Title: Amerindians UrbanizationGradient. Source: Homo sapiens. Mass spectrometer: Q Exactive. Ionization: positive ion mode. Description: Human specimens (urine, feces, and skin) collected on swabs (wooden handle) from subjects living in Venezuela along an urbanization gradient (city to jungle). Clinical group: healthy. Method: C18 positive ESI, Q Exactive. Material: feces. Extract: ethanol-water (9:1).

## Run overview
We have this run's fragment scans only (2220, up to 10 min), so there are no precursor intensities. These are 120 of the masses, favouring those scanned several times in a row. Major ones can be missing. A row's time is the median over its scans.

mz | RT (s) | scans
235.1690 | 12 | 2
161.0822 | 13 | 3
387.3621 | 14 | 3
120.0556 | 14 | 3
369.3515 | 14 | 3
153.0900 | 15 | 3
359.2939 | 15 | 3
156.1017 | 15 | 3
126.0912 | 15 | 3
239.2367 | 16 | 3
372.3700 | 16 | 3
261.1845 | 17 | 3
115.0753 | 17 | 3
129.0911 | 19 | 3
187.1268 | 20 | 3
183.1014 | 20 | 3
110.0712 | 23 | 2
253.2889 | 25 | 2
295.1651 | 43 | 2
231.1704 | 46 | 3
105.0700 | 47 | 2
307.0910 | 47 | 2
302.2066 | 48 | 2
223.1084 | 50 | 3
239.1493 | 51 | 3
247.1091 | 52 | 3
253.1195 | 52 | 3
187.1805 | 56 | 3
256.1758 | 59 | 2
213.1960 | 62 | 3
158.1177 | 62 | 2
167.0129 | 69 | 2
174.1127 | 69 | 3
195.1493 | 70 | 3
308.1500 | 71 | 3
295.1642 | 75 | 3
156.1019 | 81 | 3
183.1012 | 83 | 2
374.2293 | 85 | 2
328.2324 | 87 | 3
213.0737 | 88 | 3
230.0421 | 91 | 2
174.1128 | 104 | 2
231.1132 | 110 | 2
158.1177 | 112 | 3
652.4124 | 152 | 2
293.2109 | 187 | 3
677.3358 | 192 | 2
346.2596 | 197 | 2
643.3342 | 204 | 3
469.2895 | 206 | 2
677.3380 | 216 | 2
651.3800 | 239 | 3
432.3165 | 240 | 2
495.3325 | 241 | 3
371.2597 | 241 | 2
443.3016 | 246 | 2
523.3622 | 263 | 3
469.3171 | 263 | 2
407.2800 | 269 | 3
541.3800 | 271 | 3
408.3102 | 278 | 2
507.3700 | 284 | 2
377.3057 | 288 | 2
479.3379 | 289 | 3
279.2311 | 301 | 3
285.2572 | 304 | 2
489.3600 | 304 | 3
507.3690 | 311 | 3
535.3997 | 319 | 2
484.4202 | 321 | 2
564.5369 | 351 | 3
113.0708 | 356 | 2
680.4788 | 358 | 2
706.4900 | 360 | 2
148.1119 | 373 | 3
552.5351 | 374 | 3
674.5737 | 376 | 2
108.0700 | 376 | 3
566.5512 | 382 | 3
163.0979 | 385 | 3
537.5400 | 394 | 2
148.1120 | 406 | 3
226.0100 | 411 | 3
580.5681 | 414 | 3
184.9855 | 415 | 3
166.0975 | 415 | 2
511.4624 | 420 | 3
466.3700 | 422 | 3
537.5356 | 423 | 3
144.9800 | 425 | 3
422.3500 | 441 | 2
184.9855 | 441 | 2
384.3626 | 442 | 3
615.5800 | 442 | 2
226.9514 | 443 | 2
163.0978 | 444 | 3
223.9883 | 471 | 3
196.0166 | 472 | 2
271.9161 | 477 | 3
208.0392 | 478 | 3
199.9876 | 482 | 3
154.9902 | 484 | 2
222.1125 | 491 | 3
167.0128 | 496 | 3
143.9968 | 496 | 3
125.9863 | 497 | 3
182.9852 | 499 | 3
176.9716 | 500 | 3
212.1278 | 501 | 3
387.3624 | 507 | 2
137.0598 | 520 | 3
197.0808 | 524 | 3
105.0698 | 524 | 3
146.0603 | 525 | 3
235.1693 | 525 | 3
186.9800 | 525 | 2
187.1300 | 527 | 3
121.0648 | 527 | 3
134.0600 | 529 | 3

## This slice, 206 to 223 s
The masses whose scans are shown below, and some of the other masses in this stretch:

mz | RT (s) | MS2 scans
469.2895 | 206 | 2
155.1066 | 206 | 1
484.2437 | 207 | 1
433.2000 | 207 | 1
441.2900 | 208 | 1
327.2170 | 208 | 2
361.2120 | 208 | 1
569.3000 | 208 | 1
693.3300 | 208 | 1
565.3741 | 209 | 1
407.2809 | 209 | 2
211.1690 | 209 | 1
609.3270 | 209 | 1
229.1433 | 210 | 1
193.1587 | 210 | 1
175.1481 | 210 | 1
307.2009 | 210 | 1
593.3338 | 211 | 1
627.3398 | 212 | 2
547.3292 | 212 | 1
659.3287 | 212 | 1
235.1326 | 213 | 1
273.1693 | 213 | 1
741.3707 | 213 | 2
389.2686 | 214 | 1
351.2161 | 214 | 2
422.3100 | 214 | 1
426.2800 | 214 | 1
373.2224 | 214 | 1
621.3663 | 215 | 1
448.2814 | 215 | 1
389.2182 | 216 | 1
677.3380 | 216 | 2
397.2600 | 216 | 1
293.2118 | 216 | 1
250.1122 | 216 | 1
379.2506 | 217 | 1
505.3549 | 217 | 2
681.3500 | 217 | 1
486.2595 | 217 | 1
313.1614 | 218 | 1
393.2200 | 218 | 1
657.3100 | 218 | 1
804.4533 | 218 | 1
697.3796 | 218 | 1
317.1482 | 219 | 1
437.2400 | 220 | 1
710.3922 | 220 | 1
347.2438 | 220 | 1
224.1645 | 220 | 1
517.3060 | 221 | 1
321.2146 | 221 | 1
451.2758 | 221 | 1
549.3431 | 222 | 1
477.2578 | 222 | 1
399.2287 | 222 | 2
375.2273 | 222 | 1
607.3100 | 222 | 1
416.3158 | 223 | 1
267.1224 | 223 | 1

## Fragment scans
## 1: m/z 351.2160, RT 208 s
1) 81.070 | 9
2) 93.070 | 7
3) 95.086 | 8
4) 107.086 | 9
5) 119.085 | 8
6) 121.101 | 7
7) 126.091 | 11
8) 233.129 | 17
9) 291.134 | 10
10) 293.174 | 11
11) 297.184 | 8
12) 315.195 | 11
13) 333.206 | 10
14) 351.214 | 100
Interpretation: Likely formula C20H30O5 ([M+H]+, ion C20H31O5+).
Ranked candidates for C20H30O5 [M+H]+:
  Andrographolide, C=C1CCC2C(C)(CO)C(O)CCC2(C)C1CC=C1C(=O)OCC1O: 0.20
  something else: 0.80
Peak assignments:
  81.070: C6H9+
  93.070: C7H9+
  95.086: C7H11+
  107.086: C8H11+
  119.085: C9H11+
  293.174: C17H25O4+ (C3H6O lost)
  297.184: C20H25O2+ (3 H2O lost)
  315.195: C20H27O3+ (2 H2O lost)
  333.206: C20H29O4+ (H2O lost)
  351.214: C20H31O5+ (precursor)

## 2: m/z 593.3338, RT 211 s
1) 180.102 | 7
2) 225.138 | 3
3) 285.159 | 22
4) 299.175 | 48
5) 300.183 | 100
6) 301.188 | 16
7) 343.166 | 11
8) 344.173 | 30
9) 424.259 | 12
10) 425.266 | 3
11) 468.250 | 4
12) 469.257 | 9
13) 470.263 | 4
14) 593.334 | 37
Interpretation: Best ion formula, uncertain: C33H45N4O6+. Class: Tetrapyrroles and derivatives.
Ranked candidates for C33H44N4O6 [M+H]+:
  CCC1=C(C)C(C=c2[nH]c(=Cc3[nH]c(CC4NC(=O)C(C)C4CC)c(C)c3CCC(=O)O)c(CCC(=O)O)c2C)NC1=O: 0.24
  CCC=C(C)C(CC1=NC(=Cc2[nH]c(CC3NC(=O)C(C)=C3CC)c(C)c2CCC(=O)O)C(CCC(=O)O)=C1C)NC=O: 0.04
  something else: 0.72
Peak assignments:
  180.102: C10H14NO2+
  285.159: C17H21N2O2+
  299.175: C18H23N2O2+
  343.166: C19H23N2O4+
  344.173: C19H24N2O4+•
  424.259: C25H34N3O3+ (C8H11NO3 lost)
  469.257: C28H37O6+ (C5H8N4 lost)
  593.334: C33H45N4O6+ (precursor)

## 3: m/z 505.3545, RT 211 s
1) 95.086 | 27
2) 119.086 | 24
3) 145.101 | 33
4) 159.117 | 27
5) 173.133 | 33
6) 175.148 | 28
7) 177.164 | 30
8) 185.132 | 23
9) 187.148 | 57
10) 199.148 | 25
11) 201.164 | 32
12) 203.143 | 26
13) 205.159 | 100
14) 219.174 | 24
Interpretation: Likely formula C30H48O6 ([M+H]+, ion C30H49O6+).
Ranked candidates for C30H48O6 [M+H]+:
  Myrianthic acid, CC1CCC2(C(=O)O)CCC3(C)C(=CCC4C5(C)CC(O)C(O)C(C)(CO)C5CCC43C)C2C1(C)O: 0.15
  Arjungenin, CC1(C)CCC2(C(=O)O)CCC3(C)C(=CCC4C5(C)CC(O)C(O)C(C)(CO)C5CCC43C)C2C1O: 0.10
  1,2,3,19-Tetrahydroxyurs-12-en-28-oic acid, CC1CCC2(C(=O)O)CCC3(C)C(=CCC4C5(C)C(O)C(O)C(O)C(C)(C)C5CCC43C)C2C1(C)O: 0.04
  something else: 0.71
Peak assignments:
  95.086: C7H11+
  119.086: C9H11+
  145.101: C11H13+
  159.117: C12H15+
  173.133: C13H17+
  175.148: C13H19+
  177.164: C13H21+
  185.132: C14H17+
  187.148: C14H19+
  199.148: C15H19+
  201.164: C15H21+
  203.143: C14H19O+
  205.159: C14H21O+
  219.174: C15H23O+

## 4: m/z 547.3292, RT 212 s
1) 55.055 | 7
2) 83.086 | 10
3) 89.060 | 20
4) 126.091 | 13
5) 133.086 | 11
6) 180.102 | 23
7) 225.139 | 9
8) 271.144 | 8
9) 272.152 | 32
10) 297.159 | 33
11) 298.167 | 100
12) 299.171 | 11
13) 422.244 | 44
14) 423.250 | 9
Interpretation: Best ion formula, uncertain: C32H43N4O4+. A better scan would help confirm this.
Peak assignments:
  55.055: C4H7+
  83.086: C6H11+
  126.091: C7H12NO+
  180.102: C10H14NO2+
  225.139: C15H17N2+
  271.144: C16H19N2O2+
  272.152: C16H20N2O2+•
  297.159: C18H21N2O2+
  298.167: C18H22N2O2+•
  422.244: C25H32N3O3+ (C7H11NO lost)

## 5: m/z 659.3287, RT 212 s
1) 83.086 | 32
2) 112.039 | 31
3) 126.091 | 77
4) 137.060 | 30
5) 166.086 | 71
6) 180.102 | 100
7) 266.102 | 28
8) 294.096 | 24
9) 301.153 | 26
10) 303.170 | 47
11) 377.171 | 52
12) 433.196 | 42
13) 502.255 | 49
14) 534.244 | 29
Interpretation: Fragments with one fitting formula: 112.039 C5H6NO2+, 83.086 C6H11+. No confident formula. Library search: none.

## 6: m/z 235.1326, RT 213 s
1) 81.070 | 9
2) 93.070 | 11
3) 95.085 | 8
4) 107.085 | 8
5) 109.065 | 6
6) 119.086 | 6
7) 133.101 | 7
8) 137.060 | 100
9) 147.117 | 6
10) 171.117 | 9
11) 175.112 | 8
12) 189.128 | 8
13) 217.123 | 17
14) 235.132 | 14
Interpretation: Composition C14H19O3+; not identified further.
Peak assignments:
  81.070: C6H9+ (C8H10O3 lost)
  93.070: C7H9+ (C7H10O3 lost)
  95.085: C7H11+ (C7H8O3 lost)
  107.085: C8H11+ (C6H8O3 lost)
  109.065: C7H9O+ (C7H10O2 lost)
  119.086: C9H11+ (C5H8O3 lost)
  133.101: C10H13+ (C4H6O3 lost)
  137.060: C8H9O2+ (C6H10O lost)
  147.117: C11H15+ (C3H4O3 lost)
  171.117: C13H15+ (CH2O2 + H2O lost)
  175.112: C12H15O+ (C2H4O2 lost)
  189.128: C13H17O+ (CH2O2 lost)
  217.123: C14H17O2+ (H2O lost)
  235.132: C14H19O3+ (precursor)

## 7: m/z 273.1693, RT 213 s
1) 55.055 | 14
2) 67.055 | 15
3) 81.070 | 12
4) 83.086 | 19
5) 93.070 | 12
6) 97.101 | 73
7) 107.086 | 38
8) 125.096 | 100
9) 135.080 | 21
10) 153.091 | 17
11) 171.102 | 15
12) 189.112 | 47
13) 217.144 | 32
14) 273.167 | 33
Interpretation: Likely formula C14H24O5 ([M+H]+, ion C14H25O5+).
Peak assignments:
  55.055: C4H7+
  67.055: C5H7+
  81.070: C6H9+ (C8H16O5 lost)
  83.086: C6H11+ (C8H14O5 lost)
  93.070: C7H9+ (C7H16O5 lost)
  97.101: C7H13+ (C7H12O5 lost)
  107.086: C8H11+ (C6H14O5 lost)
  125.096: C8H13O+ (C6H12O4 lost)
  135.080: C9H11O+
  153.091: C9H13O2+ (C5H12O3 lost)
  171.102: C9H15O3+ (C5H10O2 lost)
  189.112: C9H17O4+ (C5H8O lost)
  217.144: C11H21O4+ (C3H4O lost)
  273.167: C14H25O5+ (precursor)

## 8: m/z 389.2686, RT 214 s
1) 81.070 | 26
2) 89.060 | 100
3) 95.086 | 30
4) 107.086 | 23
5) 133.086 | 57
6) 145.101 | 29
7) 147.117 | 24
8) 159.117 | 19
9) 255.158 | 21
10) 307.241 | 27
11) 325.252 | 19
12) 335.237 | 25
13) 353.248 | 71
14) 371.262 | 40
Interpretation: Composition C24H37O4+; not identified further. Class: Steroids and steroid derivatives.
Peak assignments:
  81.070: C6H9+
  95.086: C7H11+
  107.086: C8H11+
  145.101: C11H13+
  147.117: C11H15+
  159.117: C12H15+
  255.158: C14H23O4+ (C10H14 lost)
  307.241: C23H31+
  325.252: C23H33O+ (CH2O2 + H2O lost)
  335.237: C24H31O+ (3 H2O lost)
  353.248: C24H33O2+ (2 H2O lost)

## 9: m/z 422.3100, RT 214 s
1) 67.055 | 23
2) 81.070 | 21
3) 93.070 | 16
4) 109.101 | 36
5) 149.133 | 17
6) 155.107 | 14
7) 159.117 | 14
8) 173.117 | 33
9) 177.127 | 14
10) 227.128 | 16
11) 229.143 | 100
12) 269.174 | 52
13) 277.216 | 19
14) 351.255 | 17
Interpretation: Probably MG 18:1;O3, C21H40O7, as [M+NH4]+.
Peak assignments:
  67.055: C5H7+
  81.070: C6H9+
  93.070: C7H9+
  109.101: C8H13+
  149.133: C11H17+
  155.107: C9H15O2+
  159.117: C12H15+
  173.117: C9H17O3+
  177.127: C12H17O+
  227.128: C12H19O4+
  229.143: C12H21O4+
  277.216: C18H29O2+
  351.255: C21H35O4+

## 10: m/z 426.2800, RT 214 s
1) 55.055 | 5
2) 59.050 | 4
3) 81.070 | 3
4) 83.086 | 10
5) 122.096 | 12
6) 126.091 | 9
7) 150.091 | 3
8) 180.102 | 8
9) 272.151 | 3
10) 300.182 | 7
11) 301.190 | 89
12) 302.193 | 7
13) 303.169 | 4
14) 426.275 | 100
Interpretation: Fragments with one fitting formula: 122.096 C8H12N+, 83.086 C6H11+, 55.055 C4H7+. No confident formula. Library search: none.

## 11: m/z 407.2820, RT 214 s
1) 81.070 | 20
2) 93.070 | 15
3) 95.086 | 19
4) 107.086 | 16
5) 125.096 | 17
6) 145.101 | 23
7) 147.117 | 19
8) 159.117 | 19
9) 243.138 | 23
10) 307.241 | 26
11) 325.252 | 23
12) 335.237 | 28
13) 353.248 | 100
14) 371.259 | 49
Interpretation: C24H38O5, [M+H]+: 3-alpha-7-beta-12-keto or an isomer (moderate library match). CC(CCC(=O)O)C1CCC2C3C(O)CC4CC(O)CCC4(C)C3CC(=O)C12C. (Steroids and steroid derivatives).
Peak assignments:
  81.070: C6H9+
  93.070: C7H9+
  95.086: C7H11+
  107.086: C8H11+
  145.101: C11H13+
  147.117: C11H15+
  159.117: C12H15+
  307.241: C23H31+
  325.252: C23H33O+
  335.237: C24H31O+
  353.248: C24H33O2+ (3 H2O lost)
  371.259: C24H35O3+ (2 H2O lost)

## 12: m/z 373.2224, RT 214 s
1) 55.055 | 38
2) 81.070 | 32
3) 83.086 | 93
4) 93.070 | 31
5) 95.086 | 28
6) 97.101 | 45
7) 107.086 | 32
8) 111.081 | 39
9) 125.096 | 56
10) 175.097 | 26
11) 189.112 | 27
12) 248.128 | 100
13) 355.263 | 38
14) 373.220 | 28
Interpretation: Best ion formula, uncertain: C19H33O7+. Another ion of the same compound would help confirm this.
Peak assignments:
  55.055: C4H7+
  81.070: C6H9+
  83.086: C6H11+
  93.070: C7H9+
  95.086: C7H11+
  97.101: C7H13+
  107.086: C8H11+
  111.081: C7H11O+
  125.096: C8H13O+
  175.097: C8H15O4+ (C11H18O3 lost)
  189.112: C9H17O4+ (C10H16O3 lost)
  373.220: C19H33O7+ (precursor)

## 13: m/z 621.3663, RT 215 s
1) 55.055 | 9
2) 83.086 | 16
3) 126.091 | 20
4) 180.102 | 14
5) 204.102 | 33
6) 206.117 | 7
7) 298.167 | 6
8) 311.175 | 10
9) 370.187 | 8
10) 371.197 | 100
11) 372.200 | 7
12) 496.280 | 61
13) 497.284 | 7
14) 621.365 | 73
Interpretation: Best ion formula, uncertain: C35H49N4O6+.
Peak assignments:
  55.055: C4H7+
  83.086: C6H11+
  126.091: C7H12NO+
  180.102: C10H14NO2+
  204.102: C12H14NO2+
  206.117: C12H16NO2+
  311.175: C19H23N2O2+
  371.197: C21H27N2O4+
  496.280: C28H38N3O5+ (C7H11NO lost)
  621.365: C35H49N4O6+ (precursor)

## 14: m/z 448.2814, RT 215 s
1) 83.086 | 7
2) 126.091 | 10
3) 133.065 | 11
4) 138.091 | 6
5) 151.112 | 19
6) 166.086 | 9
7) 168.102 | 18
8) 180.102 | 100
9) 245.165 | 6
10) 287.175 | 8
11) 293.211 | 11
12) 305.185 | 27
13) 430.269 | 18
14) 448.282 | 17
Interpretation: Best ion formula, uncertain: C24H38N3O5+. Another ion of the same compound would help confirm this.
Peak assignments:
  83.086: C6H11+
  126.091: C7H12NO+
  133.065: C9H9O+
  138.091: C8H12NO+
  151.112: C10H15O+
  166.086: C9H12NO2+
  168.102: C9H14NO2+
  180.102: C10H14NO2+
  245.165: C15H21N2O+
  287.175: C17H23N2O2+ (C7H15NO3 lost)
  293.211: C18H29O3+ (C6H9N3O2 lost)
  305.185: C17H25N2O3+ (C7H13NO2 lost)
  430.269: C24H36N3O4+ (H2O lost)
  448.282: C24H38N3O5+ (precursor)

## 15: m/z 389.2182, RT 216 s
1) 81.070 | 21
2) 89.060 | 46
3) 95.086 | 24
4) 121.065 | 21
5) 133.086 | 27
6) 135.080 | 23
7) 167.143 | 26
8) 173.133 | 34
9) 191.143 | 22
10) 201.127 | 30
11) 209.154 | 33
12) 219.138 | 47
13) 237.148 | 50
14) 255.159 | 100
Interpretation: Likely formula C19H32O8 ([M+H]+, ion C19H33O8+).
Peak assignments:
  81.070: C6H9+
  89.060: C4H9O2+
  95.086: C7H11+
  121.065: C8H9O+
  133.086: C6H13O3+
  135.080: C9H11O+
  167.143: C11H19O+
  173.133: C13H17+
  191.143: C13H19O+ (C6H14O7 lost)
  201.127: C14H17O+
  209.154: C13H21O2+ (C6H12O6 lost)
  237.148: C14H21O3+ (C5H12O5 lost)
  255.159: C14H23O4+ (C5H10O4 lost)

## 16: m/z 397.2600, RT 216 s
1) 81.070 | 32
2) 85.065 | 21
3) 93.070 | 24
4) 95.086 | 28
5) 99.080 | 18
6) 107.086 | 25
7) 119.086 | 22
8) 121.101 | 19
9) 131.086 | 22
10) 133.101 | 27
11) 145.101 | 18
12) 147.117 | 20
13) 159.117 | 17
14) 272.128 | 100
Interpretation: Best ion formula, uncertain: C22H37O6+. Another ion of the same compound would help confirm this.
Peak assignments:
  81.070: C6H9+
  85.065: C5H9O+
  93.070: C7H9+
  95.086: C7H11+
  99.080: C6H11O+
  107.086: C8H11+
  119.086: C9H11+
  131.086: C10H11+
  133.101: C10H13+
  145.101: C11H13+
  147.117: C11H15+
  159.117: C12H15+

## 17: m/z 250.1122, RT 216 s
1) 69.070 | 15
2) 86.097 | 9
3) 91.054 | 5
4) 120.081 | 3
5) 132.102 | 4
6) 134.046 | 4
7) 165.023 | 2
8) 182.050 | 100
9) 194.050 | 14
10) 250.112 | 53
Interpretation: [M+H]+ of C11H15N5S; best candidate, uncertain: N-(3-methylbut-2-enyl)-2-methylsulfanyl-7H-purin-6-amine, CSc1nc(NCC=C(C)C)c2[nH]cnc2n1.
Ranked candidates for C11H15N5S [M+H]+:
  N-(3-methylbut-2-enyl)-2-methylsulfanyl-7H-purin-6-amine, CSc1nc(NCC=C(C)C)c2[nH]cnc2n1: 0.60
  something else: 0.40
Peak assignments:
  69.070: C5H9+ (C6H7N5S lost)
  86.097: C5H12N+ (C6H4N4S lost)
  91.054: C7H7+ (C4H9N5S lost)
  182.050: C6H8N5S+ (C5H8 lost)
  194.050: C7H8N5S+ (C4H8 lost)
  250.112: C11H16N5S+ (precursor)

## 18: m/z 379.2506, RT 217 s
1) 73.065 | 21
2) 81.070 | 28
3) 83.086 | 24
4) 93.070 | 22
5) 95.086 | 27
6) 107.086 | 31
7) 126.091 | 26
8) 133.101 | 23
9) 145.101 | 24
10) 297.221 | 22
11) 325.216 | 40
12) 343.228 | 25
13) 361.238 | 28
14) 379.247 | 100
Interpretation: Likely formula C22H34O5 ([M+H]+, ion C22H35O5+).
Peak assignments:
  73.065: C4H9O+
  81.070: C6H9+
  83.086: C6H11+
  93.070: C7H9+
  95.086: C7H11+
  107.086: C8H11+
  133.101: C10H13+
  145.101: C11H13+
  297.221: C21H29O+
  325.216: C22H29O2+ (3 H2O lost)
  343.228: C22H31O3+ (2 H2O lost)
  361.238: C22H33O4+ (H2O lost)
  379.247: C22H35O5+ (precursor)

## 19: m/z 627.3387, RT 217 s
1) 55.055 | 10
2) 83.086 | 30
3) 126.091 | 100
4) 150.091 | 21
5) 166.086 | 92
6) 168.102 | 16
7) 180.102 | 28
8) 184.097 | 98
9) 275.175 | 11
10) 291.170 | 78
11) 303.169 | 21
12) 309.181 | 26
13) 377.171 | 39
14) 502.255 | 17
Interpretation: Likely formula C33H46N4O8 ([M+H]+, ion C33H47N4O8+). Class: Tetrapyrroles and derivatives.
Peak assignments:
  55.055: C4H7+
  83.086: C6H11+
  126.091: C7H12NO+
  150.091: C9H12NO+
  166.086: C9H12NO2+
  168.102: C9H14NO2+
  180.102: C10H14NO2+
  184.097: C9H14NO3+
  275.175: C16H23N2O2+
  291.170: C16H23N2O3+
  303.169: C17H23N2O3+
  309.181: C16H25N2O4+
  377.171: C19H25N2O6+
  502.255: C26H36N3O7+ (C7H11NO lost)

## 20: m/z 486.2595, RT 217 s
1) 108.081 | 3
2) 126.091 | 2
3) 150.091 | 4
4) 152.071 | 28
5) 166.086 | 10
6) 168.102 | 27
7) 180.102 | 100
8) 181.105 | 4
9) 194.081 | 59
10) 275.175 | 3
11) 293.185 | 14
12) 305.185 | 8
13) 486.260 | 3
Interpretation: Likely formula C26H35N3O6 ([M+H]+, ion C26H36N3O6+).
Ranked candidates for C26H35N3O6 [M+H]+:
  CCC1C(=O)NC(Cc2[nH]c(Cc3[nH]c(C=O)c(C)c3CCC(=O)O)c(CCC(=O)O)c2C)C1C (in silico): 0.12
  something else: 0.88
Peak assignments:
  152.071: C8H10NO2+
  166.086: C9H12NO2+
  168.102: C9H14NO2+
  180.102: C10H14NO2+
  194.081: C10H12NO3+
  293.185: C16H25N2O3+ (C10H11NO3 lost)
  305.185: C17H25N2O3+ (C9H11NO3 lost)
  486.260: C26H36N3O6+ (precursor)

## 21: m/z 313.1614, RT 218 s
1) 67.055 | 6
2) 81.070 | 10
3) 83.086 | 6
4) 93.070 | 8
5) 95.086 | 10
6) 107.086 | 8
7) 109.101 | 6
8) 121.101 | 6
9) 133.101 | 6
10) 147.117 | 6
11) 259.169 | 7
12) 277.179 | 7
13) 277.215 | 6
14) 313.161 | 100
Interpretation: Best ion formula, uncertain: C14H26NaO6+. This spectrum alone may not be enough to confirm it.
Peak assignments:
  67.055: C5H7+
  81.070: C6H9+
  83.086: C6H11+
  93.070: C7H9+
  95.086: C7H11+
  107.086: C8H11+
  109.101: C8H13+
  133.101: C10H13+
  147.117: C11H15+
  313.161: C14H26NaO6+ (precursor)

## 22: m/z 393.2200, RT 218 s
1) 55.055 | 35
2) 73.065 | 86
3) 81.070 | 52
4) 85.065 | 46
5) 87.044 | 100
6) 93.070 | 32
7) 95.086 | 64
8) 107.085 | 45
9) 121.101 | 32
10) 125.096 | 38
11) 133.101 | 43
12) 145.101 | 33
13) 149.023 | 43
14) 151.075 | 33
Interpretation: Tentative formulas, best first: C21H33N2O3S+, score 0.52. The first would be C21H32N2O3S as [M+H]+. Under C21H33N2O3S+: assigned product ions: 151.075 C9H11O2+, 149.023 C8H5O3+, 145.101 C11H13+, 133.101 C10H13+, 125.096 C8H13O+, 107.085 C8H11+, 95.086 C7H11+, 93.070 C7H9+, 87.044 C4H7O2+, 85.065 C5H9O+, 81.070 C6H9+, 73.065 C4H9O+, 55.055 C4H7+. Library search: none.

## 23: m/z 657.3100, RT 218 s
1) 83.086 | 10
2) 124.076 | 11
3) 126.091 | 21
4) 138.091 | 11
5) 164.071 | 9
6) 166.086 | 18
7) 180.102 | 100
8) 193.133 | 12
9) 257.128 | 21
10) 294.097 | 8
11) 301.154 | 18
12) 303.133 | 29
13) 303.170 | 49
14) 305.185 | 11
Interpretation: Fragments with one fitting formula: 83.086 C6H11+. No confident formula. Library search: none.

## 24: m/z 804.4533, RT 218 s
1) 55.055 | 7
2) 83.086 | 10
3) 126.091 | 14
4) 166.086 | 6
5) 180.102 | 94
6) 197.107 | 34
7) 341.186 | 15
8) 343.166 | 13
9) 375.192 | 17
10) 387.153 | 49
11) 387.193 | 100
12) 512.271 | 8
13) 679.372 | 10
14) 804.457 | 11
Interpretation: Fragments with one fitting formula: 83.086 C6H11+, 55.055 C4H7+. No confident formula. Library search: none.

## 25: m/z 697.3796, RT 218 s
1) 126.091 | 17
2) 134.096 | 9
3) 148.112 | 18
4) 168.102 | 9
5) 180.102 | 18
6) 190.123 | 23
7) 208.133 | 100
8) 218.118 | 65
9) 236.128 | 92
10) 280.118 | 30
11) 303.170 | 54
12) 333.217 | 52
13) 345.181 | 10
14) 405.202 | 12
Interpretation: Fragments with one fitting formula: 148.112 C10H14N+, 134.096 C9H12N+. No confident formula. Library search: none.

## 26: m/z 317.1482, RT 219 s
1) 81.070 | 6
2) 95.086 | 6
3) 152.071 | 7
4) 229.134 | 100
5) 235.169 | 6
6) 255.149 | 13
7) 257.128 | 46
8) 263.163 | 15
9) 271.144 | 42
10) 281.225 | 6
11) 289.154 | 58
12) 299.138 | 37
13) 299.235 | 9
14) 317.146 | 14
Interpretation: Likely formula C17H20N2O4 ([M+H]+, ion C17H21N2O4+). Class: Tetrapyrroles and derivatives.
Ranked candidates for C17H20N2O4 [M+H]+:
  CCC1=C(C)C(=O)NC1=Cc1[nH]c(C=O)c(CCC(=O)O)c1C (in silico): 0.11
  CCC1=C(C)C(=Cc2[nH]c(C=O)c(CCC(=O)O)c2C)NC1=O (in silico): 0.05
  something else: 0.84
Peak assignments:
  81.070: C6H9+
  95.086: C7H11+
  152.071: C8H10NO2+ (C9H11NO2 lost)
  229.134: C14H17N2O+ (C3H4O3 lost)
  255.149: C16H19N2O+ (CH2O3 lost)
  257.128: C15H17N2O2+ (C2H4O2 lost)
  271.144: C16H19N2O2+ (CH2O2 lost)
  289.154: C16H21N2O3+ (CO lost)
  299.138: C17H19N2O3+ (H2O lost)
  317.146: C17H21N2O4+ (precursor)

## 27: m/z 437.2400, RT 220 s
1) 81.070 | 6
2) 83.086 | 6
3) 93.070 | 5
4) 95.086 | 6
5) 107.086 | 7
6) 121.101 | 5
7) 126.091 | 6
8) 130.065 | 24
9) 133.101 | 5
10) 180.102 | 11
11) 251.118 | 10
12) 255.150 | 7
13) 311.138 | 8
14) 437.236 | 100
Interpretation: Likely formula C20H36O10 ([M+H]+, ion C20H37O10+). A better scan would help confirm this.
Peak assignments:
  81.070: C6H9+
  83.086: C6H11+
  93.070: C7H9+
  95.086: C7H11+
  107.086: C8H11+
  133.101: C10H13+
  437.236: C20H37O10+ (precursor)

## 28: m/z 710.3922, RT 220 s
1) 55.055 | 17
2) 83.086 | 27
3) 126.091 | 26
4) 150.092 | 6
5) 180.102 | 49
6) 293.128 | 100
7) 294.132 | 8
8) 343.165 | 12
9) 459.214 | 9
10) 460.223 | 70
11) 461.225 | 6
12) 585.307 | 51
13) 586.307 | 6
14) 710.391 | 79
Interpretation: Fragments with one fitting formula: 83.086 C6H11+, 55.055 C4H7+. No confident formula. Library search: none.

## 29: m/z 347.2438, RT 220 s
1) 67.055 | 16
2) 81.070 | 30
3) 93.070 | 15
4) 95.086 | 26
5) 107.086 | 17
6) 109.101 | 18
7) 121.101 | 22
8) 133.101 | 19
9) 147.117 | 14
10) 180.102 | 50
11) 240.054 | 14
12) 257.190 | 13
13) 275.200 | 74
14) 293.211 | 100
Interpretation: Likely formula C18H34O6 ([M+H]+, ion C18H35O6+). Class: Fatty Acyls.
Peak assignments:
  67.055: C5H7+
  81.070: C6H9+
  93.070: C7H9+
  95.086: C7H11+
  107.086: C8H11+
  109.101: C8H13+
  133.101: C10H13+
  147.117: C11H15+
  257.190: C18H25O+
  275.200: C18H27O2+
  293.211: C18H29O3+ (3 H2O lost)

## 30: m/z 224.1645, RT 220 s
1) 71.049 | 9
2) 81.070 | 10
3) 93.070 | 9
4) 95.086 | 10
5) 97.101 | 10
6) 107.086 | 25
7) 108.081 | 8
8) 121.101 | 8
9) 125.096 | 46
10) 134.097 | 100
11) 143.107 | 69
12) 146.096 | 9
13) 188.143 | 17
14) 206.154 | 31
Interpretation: Composition C13H22NO2+; not identified further.
Peak assignments:
  71.049: C4H7O+ (C9H15NO lost)
  81.070: C6H9+ (C7H13NO2 lost)
  93.070: C7H9+ (C6H13NO2 lost)
  95.086: C7H11+ (C6H11NO2 lost)
  97.101: C7H13+ (C6H9NO2 lost)
  107.086: C8H11+ (C5H11NO2 lost)
  108.081: C7H10N+ (C6H12O2 lost)
  125.096: C8H13O+ (C5H9NO lost)
  134.097: C9H12N+ (C4H10O2 lost)
  143.107: C8H15O2+ (C5H7N lost)
  146.096: C10H12N+
  188.143: C13H18N+ (2 H2O lost)
  206.154: C13H20NO+ (H2O lost)

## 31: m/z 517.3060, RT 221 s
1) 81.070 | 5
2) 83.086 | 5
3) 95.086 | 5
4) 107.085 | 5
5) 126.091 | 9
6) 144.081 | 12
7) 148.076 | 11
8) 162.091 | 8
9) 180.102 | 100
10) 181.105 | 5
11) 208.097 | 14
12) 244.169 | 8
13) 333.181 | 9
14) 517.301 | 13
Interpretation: Fragments with one fitting formula: 144.081 C10H10N+, 81.070 C6H9+. Tentative formulas, best first: C32H41N2O4+, score 0.10. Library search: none.

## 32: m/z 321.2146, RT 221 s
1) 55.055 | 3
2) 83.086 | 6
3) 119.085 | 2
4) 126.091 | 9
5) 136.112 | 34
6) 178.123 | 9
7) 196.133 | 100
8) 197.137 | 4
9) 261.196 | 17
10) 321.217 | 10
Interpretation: Best ion formula, uncertain: C18H29N2O3+.
Peak assignments:
  83.086: C6H11+
  126.091: C7H12NO+ (C11H17NO2 lost)
  136.112: C9H14N+ (C9H15NO3 lost)
  178.123: C11H16NO+ (C7H13NO2 lost)
  196.133: C11H18NO2+ (C7H11NO lost)
  261.196: C16H25N2O+ (C2H4O2 lost)
  321.217: C18H29N2O3+ (precursor)

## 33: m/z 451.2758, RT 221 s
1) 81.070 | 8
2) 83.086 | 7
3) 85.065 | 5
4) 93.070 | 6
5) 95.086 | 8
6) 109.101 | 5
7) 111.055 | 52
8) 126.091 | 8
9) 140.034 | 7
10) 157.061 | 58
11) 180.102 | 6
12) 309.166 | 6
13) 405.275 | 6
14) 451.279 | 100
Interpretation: Fragments with one fitting formula: 140.034 C6H6NO3+, 111.055 C5H7N2O+, 109.101 C8H13+, 95.086 C7H11+, 93.070 C7H9+, 83.086 C6H11+, 81.070 C6H9+. No confident formula. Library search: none.

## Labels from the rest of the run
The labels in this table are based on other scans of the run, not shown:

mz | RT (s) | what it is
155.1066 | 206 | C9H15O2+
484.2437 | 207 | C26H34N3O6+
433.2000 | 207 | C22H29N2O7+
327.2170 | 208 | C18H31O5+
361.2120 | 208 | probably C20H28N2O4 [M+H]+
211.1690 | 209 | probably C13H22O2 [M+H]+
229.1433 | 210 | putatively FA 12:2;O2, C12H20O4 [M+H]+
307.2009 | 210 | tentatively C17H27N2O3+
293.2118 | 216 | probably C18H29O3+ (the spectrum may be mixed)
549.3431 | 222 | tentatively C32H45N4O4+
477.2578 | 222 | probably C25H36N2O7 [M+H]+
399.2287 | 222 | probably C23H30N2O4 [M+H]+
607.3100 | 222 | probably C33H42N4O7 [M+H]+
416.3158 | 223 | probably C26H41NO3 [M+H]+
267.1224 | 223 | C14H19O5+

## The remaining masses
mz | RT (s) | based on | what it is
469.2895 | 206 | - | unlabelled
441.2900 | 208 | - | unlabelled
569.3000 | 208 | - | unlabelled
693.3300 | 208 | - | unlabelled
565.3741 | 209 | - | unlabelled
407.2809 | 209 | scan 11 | tentatively 3-alpha-7-beta-12-keto or an isomer, C24H38O5 [M+H]+
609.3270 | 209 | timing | probably [M+H-H2O]+ of the molecule that gives 627.3398 (C33H46N4O8)
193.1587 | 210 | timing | probably [M+H-H2O]+ of the molecule that gives 211.1690 (C13H22O2)
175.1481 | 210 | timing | probably [M+H-2H2O]+ of the molecule that gives 211.1690 (C13H22O2)
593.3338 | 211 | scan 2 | tentatively C33H45N4O6+
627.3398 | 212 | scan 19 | probably C33H46N4O8 [M+H]+
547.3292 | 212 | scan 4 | tentatively C32H43N4O4+
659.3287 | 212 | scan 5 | unlabelled
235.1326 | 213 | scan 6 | C14H19O3+
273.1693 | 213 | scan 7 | probably C14H24O5 [M+H]+
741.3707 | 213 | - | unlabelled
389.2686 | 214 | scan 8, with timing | probably [M+H-H2O]+ of the molecule that gives 407.2809 (tentatively 3-alpha-7-beta-12-keto or an isomer)
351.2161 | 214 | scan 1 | probably C20H30O5 [M+H]+
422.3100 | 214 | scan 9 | likely MG 18:1;O3, C21H40O7 [M+NH4]+
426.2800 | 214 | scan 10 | unlabelled
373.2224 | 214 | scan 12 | tentatively C19H33O7+
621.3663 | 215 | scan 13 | tentatively C35H49N4O6+
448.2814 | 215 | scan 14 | tentatively C24H38N3O5+
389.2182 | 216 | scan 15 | probably C19H32O8 [M+H]+
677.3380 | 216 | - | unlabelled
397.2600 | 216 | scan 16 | tentatively C22H37O6+
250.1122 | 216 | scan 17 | tentatively N-(3-methylbut-2-enyl)-2-methylsulfanyl-7H-purin-6-amine, C11H15N5S [M+H]+
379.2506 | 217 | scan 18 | probably C22H34O5 [M+H]+
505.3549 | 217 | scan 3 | probably C30H48O6 [M+H]+
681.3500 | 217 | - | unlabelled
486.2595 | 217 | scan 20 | probably C26H35N3O6 [M+H]+
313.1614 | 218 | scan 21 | tentatively C14H26NaO6+
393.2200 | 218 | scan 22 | unlabelled
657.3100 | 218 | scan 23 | unlabelled
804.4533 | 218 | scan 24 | unlabelled
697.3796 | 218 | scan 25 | unlabelled
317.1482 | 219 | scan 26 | probably C17H20N2O4 [M+H]+
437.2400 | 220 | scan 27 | probably C20H36O10 [M+H]+
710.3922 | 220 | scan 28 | unlabelled
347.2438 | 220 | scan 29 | probably C18H34O6 [M+H]+
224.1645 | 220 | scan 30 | C13H22NO2+
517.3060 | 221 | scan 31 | unlabelled
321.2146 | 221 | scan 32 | tentatively C18H29N2O3+
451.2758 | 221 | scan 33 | unlabelled
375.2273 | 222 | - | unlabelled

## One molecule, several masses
- At 209 s, 2 masses probably come from one molecule, tentatively 3-alpha-7-beta-12-keto or an isomer (C24H38O5): 407.2809 [M+H]+ and 389.2686 [M+H-H2O]+.
- At 209 s, 3 masses probably come from one molecule, C13H22O2: 211.1690 [M+H]+, 193.1587 [M+H-H2O]+ and 175.1481 [M+H-2H2O]+.
- At 212 s, 2 masses probably come from one molecule, C33H46N4O8: 627.3398 [M+H]+ and 609.3270 [M+H-H2O]+.